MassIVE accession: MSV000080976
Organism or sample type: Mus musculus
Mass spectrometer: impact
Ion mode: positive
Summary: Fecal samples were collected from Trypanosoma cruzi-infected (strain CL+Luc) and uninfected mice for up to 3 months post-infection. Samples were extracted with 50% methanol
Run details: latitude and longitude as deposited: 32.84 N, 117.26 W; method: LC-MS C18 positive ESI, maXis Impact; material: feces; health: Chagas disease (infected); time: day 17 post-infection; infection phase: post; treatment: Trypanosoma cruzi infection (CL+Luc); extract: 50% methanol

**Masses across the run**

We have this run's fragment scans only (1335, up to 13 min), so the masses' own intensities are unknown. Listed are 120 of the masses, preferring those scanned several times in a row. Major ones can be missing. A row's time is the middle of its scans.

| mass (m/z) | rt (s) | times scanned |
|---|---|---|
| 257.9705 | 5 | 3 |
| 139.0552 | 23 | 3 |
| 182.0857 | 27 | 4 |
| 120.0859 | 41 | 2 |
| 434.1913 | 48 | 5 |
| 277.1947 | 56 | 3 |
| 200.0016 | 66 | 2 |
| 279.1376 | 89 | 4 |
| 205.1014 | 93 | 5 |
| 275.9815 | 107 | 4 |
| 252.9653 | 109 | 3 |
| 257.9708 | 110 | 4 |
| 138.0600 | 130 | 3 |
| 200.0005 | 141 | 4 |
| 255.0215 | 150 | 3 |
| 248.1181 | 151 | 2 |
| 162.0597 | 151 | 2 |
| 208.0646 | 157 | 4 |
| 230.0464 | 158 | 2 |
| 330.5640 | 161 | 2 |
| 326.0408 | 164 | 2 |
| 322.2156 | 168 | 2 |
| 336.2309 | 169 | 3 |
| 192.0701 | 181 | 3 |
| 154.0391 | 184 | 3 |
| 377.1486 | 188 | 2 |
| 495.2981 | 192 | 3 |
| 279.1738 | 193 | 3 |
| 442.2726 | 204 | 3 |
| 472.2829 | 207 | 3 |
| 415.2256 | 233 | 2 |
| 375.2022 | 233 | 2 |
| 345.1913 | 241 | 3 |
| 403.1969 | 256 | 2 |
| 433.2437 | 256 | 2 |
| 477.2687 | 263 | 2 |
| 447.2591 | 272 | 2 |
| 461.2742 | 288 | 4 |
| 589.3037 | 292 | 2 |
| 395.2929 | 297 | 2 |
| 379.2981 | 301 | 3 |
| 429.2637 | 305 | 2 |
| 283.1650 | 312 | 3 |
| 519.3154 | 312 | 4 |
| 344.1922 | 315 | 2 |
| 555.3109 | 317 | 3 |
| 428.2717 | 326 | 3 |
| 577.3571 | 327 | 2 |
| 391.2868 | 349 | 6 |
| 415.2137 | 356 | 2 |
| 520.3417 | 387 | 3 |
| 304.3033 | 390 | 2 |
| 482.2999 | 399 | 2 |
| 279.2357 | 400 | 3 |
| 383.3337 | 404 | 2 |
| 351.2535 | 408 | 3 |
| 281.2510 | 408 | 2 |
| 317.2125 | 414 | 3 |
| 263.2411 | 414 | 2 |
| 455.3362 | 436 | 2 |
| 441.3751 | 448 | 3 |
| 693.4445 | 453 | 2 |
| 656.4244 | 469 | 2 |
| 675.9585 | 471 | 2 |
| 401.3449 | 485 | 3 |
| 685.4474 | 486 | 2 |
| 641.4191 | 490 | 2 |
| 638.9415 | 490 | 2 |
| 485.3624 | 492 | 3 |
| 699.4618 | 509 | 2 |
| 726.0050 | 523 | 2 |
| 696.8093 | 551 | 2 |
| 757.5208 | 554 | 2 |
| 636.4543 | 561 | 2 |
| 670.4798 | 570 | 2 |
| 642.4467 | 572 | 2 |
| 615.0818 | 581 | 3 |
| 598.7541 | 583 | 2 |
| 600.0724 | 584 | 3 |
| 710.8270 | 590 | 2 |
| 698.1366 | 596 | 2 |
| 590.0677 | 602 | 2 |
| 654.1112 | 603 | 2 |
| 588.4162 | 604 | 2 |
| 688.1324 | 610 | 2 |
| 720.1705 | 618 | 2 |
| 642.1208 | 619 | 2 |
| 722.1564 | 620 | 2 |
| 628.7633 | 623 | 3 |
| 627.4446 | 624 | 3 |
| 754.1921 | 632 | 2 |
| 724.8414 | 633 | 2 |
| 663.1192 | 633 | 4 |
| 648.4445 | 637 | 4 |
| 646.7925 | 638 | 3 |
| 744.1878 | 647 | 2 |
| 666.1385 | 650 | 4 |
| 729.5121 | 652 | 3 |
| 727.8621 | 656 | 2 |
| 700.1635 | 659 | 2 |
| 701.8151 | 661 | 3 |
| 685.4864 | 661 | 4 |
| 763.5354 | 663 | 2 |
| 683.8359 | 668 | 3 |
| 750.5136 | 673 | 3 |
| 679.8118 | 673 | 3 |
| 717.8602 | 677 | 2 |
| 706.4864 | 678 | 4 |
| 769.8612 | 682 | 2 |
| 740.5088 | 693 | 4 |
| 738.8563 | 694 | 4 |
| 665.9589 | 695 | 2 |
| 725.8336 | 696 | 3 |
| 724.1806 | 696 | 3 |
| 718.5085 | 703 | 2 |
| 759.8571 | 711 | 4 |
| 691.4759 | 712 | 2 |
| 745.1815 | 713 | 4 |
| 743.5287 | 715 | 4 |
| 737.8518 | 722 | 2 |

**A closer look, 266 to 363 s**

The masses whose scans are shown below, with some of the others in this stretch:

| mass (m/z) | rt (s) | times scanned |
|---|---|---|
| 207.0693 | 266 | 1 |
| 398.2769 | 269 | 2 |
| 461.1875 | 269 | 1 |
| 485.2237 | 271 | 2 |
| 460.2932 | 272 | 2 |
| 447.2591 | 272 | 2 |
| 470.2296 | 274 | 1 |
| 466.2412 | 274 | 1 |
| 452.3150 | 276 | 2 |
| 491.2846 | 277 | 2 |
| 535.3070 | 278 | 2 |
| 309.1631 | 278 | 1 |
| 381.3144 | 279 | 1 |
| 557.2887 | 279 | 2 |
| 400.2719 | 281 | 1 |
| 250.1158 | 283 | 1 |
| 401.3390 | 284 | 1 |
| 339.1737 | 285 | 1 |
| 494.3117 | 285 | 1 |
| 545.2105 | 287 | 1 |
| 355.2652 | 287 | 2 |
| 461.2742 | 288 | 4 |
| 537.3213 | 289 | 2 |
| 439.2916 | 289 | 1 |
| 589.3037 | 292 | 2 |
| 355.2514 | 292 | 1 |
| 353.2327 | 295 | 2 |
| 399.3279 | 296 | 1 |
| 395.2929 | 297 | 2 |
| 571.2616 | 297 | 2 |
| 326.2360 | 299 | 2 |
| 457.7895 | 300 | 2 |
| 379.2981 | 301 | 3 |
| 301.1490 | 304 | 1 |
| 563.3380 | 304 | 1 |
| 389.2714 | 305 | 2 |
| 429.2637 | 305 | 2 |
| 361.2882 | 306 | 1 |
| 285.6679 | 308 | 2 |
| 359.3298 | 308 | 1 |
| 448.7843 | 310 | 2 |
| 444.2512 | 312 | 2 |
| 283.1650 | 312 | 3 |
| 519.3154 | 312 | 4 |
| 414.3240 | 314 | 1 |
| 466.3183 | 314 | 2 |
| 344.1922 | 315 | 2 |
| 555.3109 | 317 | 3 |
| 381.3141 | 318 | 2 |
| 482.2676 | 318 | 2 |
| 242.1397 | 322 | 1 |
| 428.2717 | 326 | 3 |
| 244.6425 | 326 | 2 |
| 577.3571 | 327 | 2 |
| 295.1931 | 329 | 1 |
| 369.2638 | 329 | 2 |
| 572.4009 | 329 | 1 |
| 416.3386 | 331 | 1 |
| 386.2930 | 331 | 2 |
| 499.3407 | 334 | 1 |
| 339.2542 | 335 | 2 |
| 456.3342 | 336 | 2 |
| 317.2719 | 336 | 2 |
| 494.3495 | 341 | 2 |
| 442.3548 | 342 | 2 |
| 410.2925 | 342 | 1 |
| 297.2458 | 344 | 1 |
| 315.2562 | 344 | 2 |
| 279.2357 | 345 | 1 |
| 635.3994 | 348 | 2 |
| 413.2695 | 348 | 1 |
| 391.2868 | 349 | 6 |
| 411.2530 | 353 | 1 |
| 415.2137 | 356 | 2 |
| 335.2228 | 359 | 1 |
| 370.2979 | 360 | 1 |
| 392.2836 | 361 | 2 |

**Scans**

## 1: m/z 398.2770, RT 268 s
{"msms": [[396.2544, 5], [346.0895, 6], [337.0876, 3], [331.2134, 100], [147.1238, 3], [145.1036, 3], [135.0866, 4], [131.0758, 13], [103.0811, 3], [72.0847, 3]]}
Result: Likely formula C18H36O8 ([M+NH4]+, ion C18H40NO8+). Another ion of the same compound would help confirm this. Estimated probability 0.76.

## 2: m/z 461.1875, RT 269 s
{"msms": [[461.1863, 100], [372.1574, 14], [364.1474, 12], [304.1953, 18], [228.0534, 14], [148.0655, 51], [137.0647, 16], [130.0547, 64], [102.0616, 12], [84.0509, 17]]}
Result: Candidate ion formulas, none certain: C22H29N4O5S+, score 0.09. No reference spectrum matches.

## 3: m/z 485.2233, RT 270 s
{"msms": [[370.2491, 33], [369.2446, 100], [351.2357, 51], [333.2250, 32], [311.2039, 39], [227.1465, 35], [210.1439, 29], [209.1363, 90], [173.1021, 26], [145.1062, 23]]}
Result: Composition C24H37O8S+; not identified further. Estimated probability 0.95. Class: Steroids and steroid derivatives. A better scan would help confirm this.

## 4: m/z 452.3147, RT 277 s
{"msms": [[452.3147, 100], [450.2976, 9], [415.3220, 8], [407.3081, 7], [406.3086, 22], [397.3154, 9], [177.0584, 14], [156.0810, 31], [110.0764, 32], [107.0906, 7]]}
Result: Neutral losses: CH2O2 to 406.3086. Ion formula probably C24H42N3O5+. A better scan would help confirm this.

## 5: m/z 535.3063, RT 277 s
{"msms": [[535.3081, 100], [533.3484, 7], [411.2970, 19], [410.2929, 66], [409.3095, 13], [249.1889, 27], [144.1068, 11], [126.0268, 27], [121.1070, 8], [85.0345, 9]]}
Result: Ion formula probably C25H47N2O8S+. Estimated probability 0.64.
Candidates for C25H46N2O8S [M+H]+, with the chance of each: C[N+](C)(C)CC(CC(=O)[O-])OC(=O)CCCCCCCC=CCCCCCC(=O)NCCS(=O)(=O)O (in silico): 0.22 | not listed: 0.78

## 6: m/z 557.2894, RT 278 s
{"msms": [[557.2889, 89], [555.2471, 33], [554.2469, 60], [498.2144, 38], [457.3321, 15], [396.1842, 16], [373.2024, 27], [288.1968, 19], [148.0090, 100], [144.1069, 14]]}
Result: Neutral losses: C3H9N to 498.2144. Ion formula probably C25H46N2NaO8S+. Another ion of the same compound would help confirm this. Estimated probability 0.71.

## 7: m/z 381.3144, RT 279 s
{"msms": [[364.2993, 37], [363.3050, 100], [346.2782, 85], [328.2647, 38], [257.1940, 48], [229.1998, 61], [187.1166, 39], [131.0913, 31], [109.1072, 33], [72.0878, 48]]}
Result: Neutral losses: H2O to 363.3050, H2O + NH3 to 346.2782. Ion formula probably C22H41N2O3+. A better scan would help confirm this. Much of the strong signal is not assigned to this ion.

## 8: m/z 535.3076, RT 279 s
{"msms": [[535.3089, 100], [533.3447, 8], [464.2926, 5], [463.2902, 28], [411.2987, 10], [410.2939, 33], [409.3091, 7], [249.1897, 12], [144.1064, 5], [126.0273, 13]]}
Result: Fragments: 463.2902 C22H43N2O6S+, 249.1897 C13H29O2S+. Ion formula probably C25H47N2O8S+. Estimated probability 0.64.
Candidates for C25H46N2O8S [M+H]+, with the chance of each: C[N+](C)(C)CC(CC(=O)[O-])OC(=O)CCCCCCCC=CCCCCCC(=O)NCCS(=O)(=O)O (in silico): 0.22 | not listed: 0.78

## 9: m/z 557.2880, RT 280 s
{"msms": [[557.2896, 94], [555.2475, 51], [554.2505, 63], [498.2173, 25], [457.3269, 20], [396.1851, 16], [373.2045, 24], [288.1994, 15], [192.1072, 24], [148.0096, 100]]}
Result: Neutral losses: C3H9N to 498.2173. Likely formula C25H46N2O8S ([M+Na]+, ion C25H46N2NaO8S+). Another ion of the same compound would help confirm this. Estimated probability 0.72.

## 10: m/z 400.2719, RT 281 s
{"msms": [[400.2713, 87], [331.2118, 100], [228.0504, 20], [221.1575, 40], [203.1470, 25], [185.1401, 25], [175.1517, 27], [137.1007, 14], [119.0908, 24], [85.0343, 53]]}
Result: Composition C21H38NO6+; not identified further.

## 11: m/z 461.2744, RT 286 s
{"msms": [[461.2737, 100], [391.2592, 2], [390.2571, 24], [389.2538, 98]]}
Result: Likely formula C21H42O9 ([M+Na]+, ion C21H42NaO9+). Estimated probability 0.78.
Candidates for C21H42O9 [M+Na]+, with the chance of each: CC(O)COC(C)COC(C)COC(C)COC(C)COC(C)COCCC(=O)O: 0.24 | CC(O)COC(C)COC(C)COC(C)COC(C)COC(C)COC(C)C(=O)O (in silico): 0.11 | not listed: 0.65

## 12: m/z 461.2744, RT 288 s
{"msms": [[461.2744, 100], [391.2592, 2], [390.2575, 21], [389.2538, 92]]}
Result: Likely formula C21H42O9 ([M+Na]+, ion C21H42NaO9+). Estimated probability 0.78.
Candidates for C21H42O9 [M+Na]+, with the chance of each: CC(O)COC(C)COC(C)COC(C)COC(C)COC(C)COCCC(=O)O: 0.24 | CC(O)COC(C)COC(C)COC(C)COC(C)COC(C)COC(C)C(=O)O (in silico): 0.11 | not listed: 0.65

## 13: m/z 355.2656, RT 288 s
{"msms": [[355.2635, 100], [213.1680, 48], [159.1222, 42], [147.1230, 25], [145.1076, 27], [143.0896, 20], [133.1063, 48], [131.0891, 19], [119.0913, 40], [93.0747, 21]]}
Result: Composition C24H35O2+; not identified further. A better scan would help confirm this. Much of the strong signal is not assigned to this ion.

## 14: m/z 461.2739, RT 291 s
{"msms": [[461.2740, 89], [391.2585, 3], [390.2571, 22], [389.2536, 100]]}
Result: Likely formula C21H42O9 ([M+Na]+, ion C21H42NaO9+). Estimated probability 0.78.
Candidates for C21H42O9 [M+Na]+, with the chance of each: CC(O)COC(C)COC(C)COC(C)COC(C)COC(C)COCCC(=O)O: 0.24 | CC(O)COC(C)COC(C)COC(C)COC(C)COC(C)COC(C)C(=O)O (in silico): 0.11 | not listed: 0.65

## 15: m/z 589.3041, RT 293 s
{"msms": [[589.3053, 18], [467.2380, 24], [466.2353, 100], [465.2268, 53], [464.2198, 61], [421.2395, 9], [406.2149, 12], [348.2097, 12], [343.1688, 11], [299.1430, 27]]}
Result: Likely formula C33H40N4O6 ([M+H]+, ion C33H41N4O6+). Estimated probability 0.86.
Candidates for C33H40N4O6 [M+H]+, with the chance of each: CC=C1C(=CC2=NC(=Cc3[nH]c(CC4NC(=O)C(CC)=C4C)c(C)c3CCC(=O)O)C(CCC(=O)O)=C2C)NC(=O)C1C (in silico): 0.13 | not listed: 0.87

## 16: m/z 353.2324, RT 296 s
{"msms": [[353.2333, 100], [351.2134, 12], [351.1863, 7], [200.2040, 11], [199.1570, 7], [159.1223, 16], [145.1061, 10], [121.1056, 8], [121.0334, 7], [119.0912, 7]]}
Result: Ion formula probably C20H33O5+. A better scan would help confirm this.

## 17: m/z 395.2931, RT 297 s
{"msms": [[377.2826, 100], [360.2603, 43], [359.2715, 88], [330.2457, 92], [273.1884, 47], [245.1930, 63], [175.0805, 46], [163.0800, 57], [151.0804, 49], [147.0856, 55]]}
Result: Neutral losses: H2O to 377.2826, 2 H2O to 359.2715. Composition C22H39N2O4+; not identified further. A better scan would help confirm this. Much of the strong signal is not assigned to this ion.

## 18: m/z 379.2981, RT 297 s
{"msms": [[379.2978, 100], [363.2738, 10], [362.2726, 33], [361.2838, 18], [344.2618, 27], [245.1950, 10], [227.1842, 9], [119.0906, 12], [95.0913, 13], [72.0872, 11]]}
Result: Neutral losses: NH3 to 362.2726, H2O + NH3 to 344.2618. Peaks explained: 362.2726 C22H36NO3+, 361.2838 C22H37N2O2+, 344.2618 C22H34NO2+. Ion formula probably C22H39N2O3+.

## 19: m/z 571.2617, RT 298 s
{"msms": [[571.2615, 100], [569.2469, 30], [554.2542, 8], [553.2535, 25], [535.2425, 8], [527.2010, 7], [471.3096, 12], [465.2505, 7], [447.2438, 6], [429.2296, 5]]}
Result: Neutral losses: H2O to 553.2535, 2 H2O to 535.2425. Formula: undetermined. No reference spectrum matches.

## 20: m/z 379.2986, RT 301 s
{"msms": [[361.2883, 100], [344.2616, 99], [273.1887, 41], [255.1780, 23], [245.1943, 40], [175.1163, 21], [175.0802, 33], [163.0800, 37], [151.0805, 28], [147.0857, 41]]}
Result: Neutral losses: H2O to 361.2883, H2O + NH3 to 344.2616. Ion formula probably C22H39N2O3+. A better scan would help confirm this. Much of the strong signal is not assigned to this ion.

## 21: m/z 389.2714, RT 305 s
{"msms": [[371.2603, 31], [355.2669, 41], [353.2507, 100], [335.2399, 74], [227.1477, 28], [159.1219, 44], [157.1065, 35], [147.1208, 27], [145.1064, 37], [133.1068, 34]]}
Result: Neutral losses: H2O to 371.2603, 2 H2O to 353.2507, 3 H2O to 335.2399. Assigned product ions: 371.2603 C24H35O3+, 353.2507 C24H33O2+, 335.2399 C24H31O+. [M+H-H2O]+ of C24H38O5; a weak lead is CC(CCC(=O)O)C1CCC2C3C(=O)C(O)C4CC(O)CCC4(C)C3CCC12C or something close to it. Much of the strong signal is not assigned to this ion.

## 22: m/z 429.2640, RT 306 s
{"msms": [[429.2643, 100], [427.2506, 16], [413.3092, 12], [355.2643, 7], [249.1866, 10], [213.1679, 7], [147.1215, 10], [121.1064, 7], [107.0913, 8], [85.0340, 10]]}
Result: Neutral losses: C2H2O3 to 355.2643. Ion formula probably C24H38NaO5+.

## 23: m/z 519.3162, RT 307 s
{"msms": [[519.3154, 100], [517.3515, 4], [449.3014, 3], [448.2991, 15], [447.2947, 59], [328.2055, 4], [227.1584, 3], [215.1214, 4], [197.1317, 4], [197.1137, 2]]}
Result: Ion formula probably C24H48NaO10+. Another ion of the same compound would help confirm this. Estimated probability 0.73.

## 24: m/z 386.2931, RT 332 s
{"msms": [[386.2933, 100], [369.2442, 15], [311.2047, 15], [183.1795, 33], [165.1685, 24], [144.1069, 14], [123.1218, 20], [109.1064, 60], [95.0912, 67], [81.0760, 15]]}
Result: Ion formula probably C21H40NO5+. A better scan would help confirm this. Much of the strong signal is not assigned to this ion.

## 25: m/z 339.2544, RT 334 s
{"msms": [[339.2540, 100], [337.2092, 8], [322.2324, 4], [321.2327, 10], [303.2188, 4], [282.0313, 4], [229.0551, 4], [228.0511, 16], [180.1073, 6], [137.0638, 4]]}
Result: Composition C18H36NaO4+; not identified further. Another ion of the same compound would help confirm this.

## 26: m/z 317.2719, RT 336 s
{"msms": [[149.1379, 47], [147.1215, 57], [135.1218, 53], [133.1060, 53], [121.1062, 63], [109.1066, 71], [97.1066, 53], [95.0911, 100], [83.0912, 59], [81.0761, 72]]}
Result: Likely formula C18H36O4 ([M+H]+, ion C18H37O4+). Much of the strong signal is not assigned to this ion.

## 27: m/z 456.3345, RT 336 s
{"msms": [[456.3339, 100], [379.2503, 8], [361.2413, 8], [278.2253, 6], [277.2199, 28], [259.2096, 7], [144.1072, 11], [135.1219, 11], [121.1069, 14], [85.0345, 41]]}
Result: Ion formula probably C25H46NO6+.

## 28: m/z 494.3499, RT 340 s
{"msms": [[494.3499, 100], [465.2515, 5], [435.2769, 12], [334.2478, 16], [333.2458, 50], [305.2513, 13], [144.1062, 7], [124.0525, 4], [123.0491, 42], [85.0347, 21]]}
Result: Neutral losses: C3H9N to 435.2769. Ion formula probably C28H48NO6+. A better scan would help confirm this.

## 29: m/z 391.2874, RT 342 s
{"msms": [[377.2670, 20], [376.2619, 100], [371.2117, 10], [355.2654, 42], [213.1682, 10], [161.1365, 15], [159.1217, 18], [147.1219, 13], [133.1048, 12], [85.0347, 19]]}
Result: Neutral losses: 2 H2O to 355.2654. Composition C24H39O4+; not identified further. Estimated probability 0.96. Class: Steroids and steroid derivatives. A better scan would help confirm this.
Candidates for C24H38O4 [M+H]+, with the chance of each: 7alpha-hydroxy-3-oxo-5beta-cholan-24-oate, CC(CCC(=O)O)C1CCC2C3C(O)CC4CC(=O)CCC4(C)C3CCC12C: 0.10 | 12alpha-hydroxy-3-oxo-5beta-cholan-24-oate, CC(CCC(=O)O)C1CCC2C3CCC4CC(=O)CCC4(C)C3CC(O)C12C: 0.05 | 3a,7k-chenodeoxy-cholic-acid, CC(CCC(=O)O)C1CCC2C3C(=O)CC4CC(O)CCC4(C)C3CCC12C: 0.03 | not listed: 0.82

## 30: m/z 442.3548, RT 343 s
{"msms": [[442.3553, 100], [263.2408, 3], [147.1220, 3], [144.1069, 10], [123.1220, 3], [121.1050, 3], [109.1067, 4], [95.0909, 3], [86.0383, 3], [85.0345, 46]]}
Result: Ion formula probably C25H48NO5+.

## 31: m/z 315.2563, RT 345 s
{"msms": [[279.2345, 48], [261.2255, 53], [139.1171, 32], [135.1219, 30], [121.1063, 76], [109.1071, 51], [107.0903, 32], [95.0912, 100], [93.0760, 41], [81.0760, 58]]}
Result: Neutral losses: 2 H2O to 279.2345, 3 H2O to 261.2255. Likely formula C18H34O4 ([M+H]+, ion C18H35O4+). Much of the strong signal is not assigned to this ion.

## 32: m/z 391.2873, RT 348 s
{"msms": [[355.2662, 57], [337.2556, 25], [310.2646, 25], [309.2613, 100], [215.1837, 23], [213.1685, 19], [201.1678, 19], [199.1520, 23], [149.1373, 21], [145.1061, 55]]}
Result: Neutral losses: 2 H2O to 355.2662, 3 H2O to 337.2556. Composition C24H39O4+; not identified further. A better scan would help confirm this. Much of the strong signal is not assigned to this ion.

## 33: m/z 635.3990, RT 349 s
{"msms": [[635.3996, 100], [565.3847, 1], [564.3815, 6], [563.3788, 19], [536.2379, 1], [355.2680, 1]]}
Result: Likely formula C30H60O12 ([M+Na]+, ion C30H60NaO12+). Another ion of the same compound would help confirm this. Estimated probability 0.90.

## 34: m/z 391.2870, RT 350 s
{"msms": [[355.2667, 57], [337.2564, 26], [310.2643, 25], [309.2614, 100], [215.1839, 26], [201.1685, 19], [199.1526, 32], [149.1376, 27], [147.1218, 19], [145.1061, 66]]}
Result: Neutral losses: 2 H2O to 355.2667, 3 H2O to 337.2564. Composition C24H39O4+; not identified further. A better scan would help confirm this. Much of the strong signal is not assigned to this ion.

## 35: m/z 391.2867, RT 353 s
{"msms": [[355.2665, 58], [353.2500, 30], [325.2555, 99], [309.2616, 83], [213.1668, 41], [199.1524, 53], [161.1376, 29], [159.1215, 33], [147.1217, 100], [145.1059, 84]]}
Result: Neutral losses: 2 H2O to 355.2665. Composition C24H39O4+; not identified further. A better scan would help confirm this. Much of the strong signal is not assigned to this ion.

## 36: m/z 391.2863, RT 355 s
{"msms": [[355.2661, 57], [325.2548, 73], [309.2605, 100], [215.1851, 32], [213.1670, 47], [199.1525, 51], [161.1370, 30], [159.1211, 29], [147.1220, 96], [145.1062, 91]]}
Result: Neutral losses: 2 H2O to 355.2661. Composition C24H39O4+; not identified further. A better scan would help confirm this. Much of the strong signal is not assigned to this ion.

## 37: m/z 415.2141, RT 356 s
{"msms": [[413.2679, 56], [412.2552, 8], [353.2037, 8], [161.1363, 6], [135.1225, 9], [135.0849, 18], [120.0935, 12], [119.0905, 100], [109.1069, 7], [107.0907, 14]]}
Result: Ion formula probably C24H31O6+.

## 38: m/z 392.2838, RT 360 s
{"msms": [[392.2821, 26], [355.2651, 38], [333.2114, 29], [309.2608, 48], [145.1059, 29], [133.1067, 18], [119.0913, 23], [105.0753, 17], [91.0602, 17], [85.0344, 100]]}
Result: Neutral losses: C3H9N to 333.2114. Ion formula probably C23H38NO4+. A better scan would help confirm this. Much of the strong signal is not assigned to this ion.

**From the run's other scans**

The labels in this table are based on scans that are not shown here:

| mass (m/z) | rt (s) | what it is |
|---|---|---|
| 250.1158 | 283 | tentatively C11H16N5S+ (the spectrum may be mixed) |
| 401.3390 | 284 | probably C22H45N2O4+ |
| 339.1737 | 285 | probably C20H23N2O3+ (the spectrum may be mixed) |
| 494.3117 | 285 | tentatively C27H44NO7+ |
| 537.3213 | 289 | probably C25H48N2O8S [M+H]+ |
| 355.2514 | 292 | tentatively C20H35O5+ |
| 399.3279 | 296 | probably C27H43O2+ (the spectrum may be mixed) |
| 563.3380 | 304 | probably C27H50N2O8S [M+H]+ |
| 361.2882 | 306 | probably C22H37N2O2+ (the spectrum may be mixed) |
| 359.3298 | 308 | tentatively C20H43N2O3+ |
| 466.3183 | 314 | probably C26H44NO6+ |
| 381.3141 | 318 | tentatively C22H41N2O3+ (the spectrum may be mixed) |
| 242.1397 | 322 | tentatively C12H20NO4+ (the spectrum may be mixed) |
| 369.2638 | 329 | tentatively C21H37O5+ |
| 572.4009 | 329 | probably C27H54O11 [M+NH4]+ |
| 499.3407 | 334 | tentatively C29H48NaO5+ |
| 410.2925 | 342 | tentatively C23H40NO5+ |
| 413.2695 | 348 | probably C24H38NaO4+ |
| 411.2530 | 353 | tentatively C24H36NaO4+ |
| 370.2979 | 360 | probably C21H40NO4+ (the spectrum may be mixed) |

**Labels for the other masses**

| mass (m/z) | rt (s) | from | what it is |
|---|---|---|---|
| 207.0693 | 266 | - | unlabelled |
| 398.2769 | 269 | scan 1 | probably C18H36O8 [M+NH4]+ |
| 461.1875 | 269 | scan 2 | unlabelled |
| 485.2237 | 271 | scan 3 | probably C24H37O8S+ |
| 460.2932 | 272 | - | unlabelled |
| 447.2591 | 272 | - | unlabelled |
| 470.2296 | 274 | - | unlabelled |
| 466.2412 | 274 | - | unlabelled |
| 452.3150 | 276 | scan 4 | tentatively C24H42N3O5+ |
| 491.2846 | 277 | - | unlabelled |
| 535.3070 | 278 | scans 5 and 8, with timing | probably [M+H]+ of the molecule that gives 557.2887 (C25H46N2O8S) |
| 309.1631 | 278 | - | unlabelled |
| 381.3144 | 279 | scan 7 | tentatively C22H41N2O3+ (the spectrum may be mixed) |
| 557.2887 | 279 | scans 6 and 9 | probably C25H46N2O8S [M+Na]+ |
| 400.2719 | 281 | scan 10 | probably C21H38NO6+ |
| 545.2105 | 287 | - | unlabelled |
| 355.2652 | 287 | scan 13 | probably C24H35O2+ (the spectrum may be mixed) |
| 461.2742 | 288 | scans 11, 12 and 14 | probably C21H42O9 [M+Na]+ |
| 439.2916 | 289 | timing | probably [M+H]+ of the molecule that gives 461.2742 (C21H42O9) |
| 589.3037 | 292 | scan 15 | probably C33H40N4O6 [M+H]+ |
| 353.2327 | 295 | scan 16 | tentatively C20H33O5+ |
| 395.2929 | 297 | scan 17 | probably C22H39N2O4+ (the spectrum may be mixed) |
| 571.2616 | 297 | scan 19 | unlabelled |
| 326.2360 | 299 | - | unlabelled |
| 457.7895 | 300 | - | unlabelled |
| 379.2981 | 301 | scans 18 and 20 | tentatively C22H39N2O3+ |
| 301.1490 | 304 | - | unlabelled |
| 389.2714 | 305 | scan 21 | tentatively CC(CCC(=O)O)C1CCC2C3C(=O)C(O)C4CC(O)CCC4(C)C3CCC12C or an isomer, C24H38O5 [M+H-H2O]+ (the spectrum may be mixed) |
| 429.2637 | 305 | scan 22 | tentatively C24H38NaO5+ |
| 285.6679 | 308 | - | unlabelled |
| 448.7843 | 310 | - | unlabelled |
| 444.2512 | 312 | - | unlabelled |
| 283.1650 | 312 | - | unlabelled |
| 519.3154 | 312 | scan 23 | tentatively C24H48NaO10+ |
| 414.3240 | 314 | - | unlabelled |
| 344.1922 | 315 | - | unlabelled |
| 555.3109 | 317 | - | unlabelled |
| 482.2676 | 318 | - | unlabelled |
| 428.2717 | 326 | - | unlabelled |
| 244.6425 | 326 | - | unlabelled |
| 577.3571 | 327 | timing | probably [M+Na]+ of the molecule that gives 572.4009 (C27H54O11) |
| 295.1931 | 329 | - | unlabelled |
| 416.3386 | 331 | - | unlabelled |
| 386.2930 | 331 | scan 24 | tentatively C21H40NO5+ (the spectrum may be mixed) |
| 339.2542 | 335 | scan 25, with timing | probably [M+Na]+ of the molecule that gives 317.2719 (C18H36O4) |
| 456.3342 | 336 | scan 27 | tentatively C25H46NO6+ |
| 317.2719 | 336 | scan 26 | probably C18H36O4 [M+H]+ (the spectrum may be mixed) |
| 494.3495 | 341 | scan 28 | tentatively C28H48NO6+ |
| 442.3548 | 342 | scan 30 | tentatively C25H48NO5+ |
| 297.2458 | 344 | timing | probably [M+H-H2O]+ of the molecule that gives 315.2562 (C18H34O4) |
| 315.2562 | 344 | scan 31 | probably C18H34O4 [M+H]+ (the spectrum may be mixed) |
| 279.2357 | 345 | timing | probably [M+H-2H2O]+ of the molecule that gives 315.2562 (C18H34O4) |
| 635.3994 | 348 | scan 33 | probably C30H60O12 [M+Na]+ |
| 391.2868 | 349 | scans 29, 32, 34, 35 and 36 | probably C24H39O4+ |
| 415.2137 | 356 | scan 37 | tentatively C24H31O6+ |
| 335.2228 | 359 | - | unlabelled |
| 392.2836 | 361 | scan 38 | tentatively C23H38NO4+ (the spectrum may be mixed) |

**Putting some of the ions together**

- At 279 s, 2 masses probably come from one molecule, C25H46N2O8S: 557.2887 [M+Na]+ and 535.3070 [M+H]+.
- At 288 s, 2 masses probably come from one molecule, C21H42O9: 461.2742 [M+Na]+ and 439.2916 [M+H]+.
- At 329 s, 2 masses probably come from one molecule, C27H54O11: 572.4009 [M+NH4]+ and 577.3571 [M+Na]+.
- At 336 s, 2 masses probably come from one molecule, C18H36O4: 317.2719 [M+H]+ and 339.2542 [M+Na]+.
- At 344 s, 3 masses probably come from one molecule, C18H34O4: 315.2562 [M+H]+, 297.2458 [M+H-H2O]+ and 279.2357 [M+H-2H2O]+.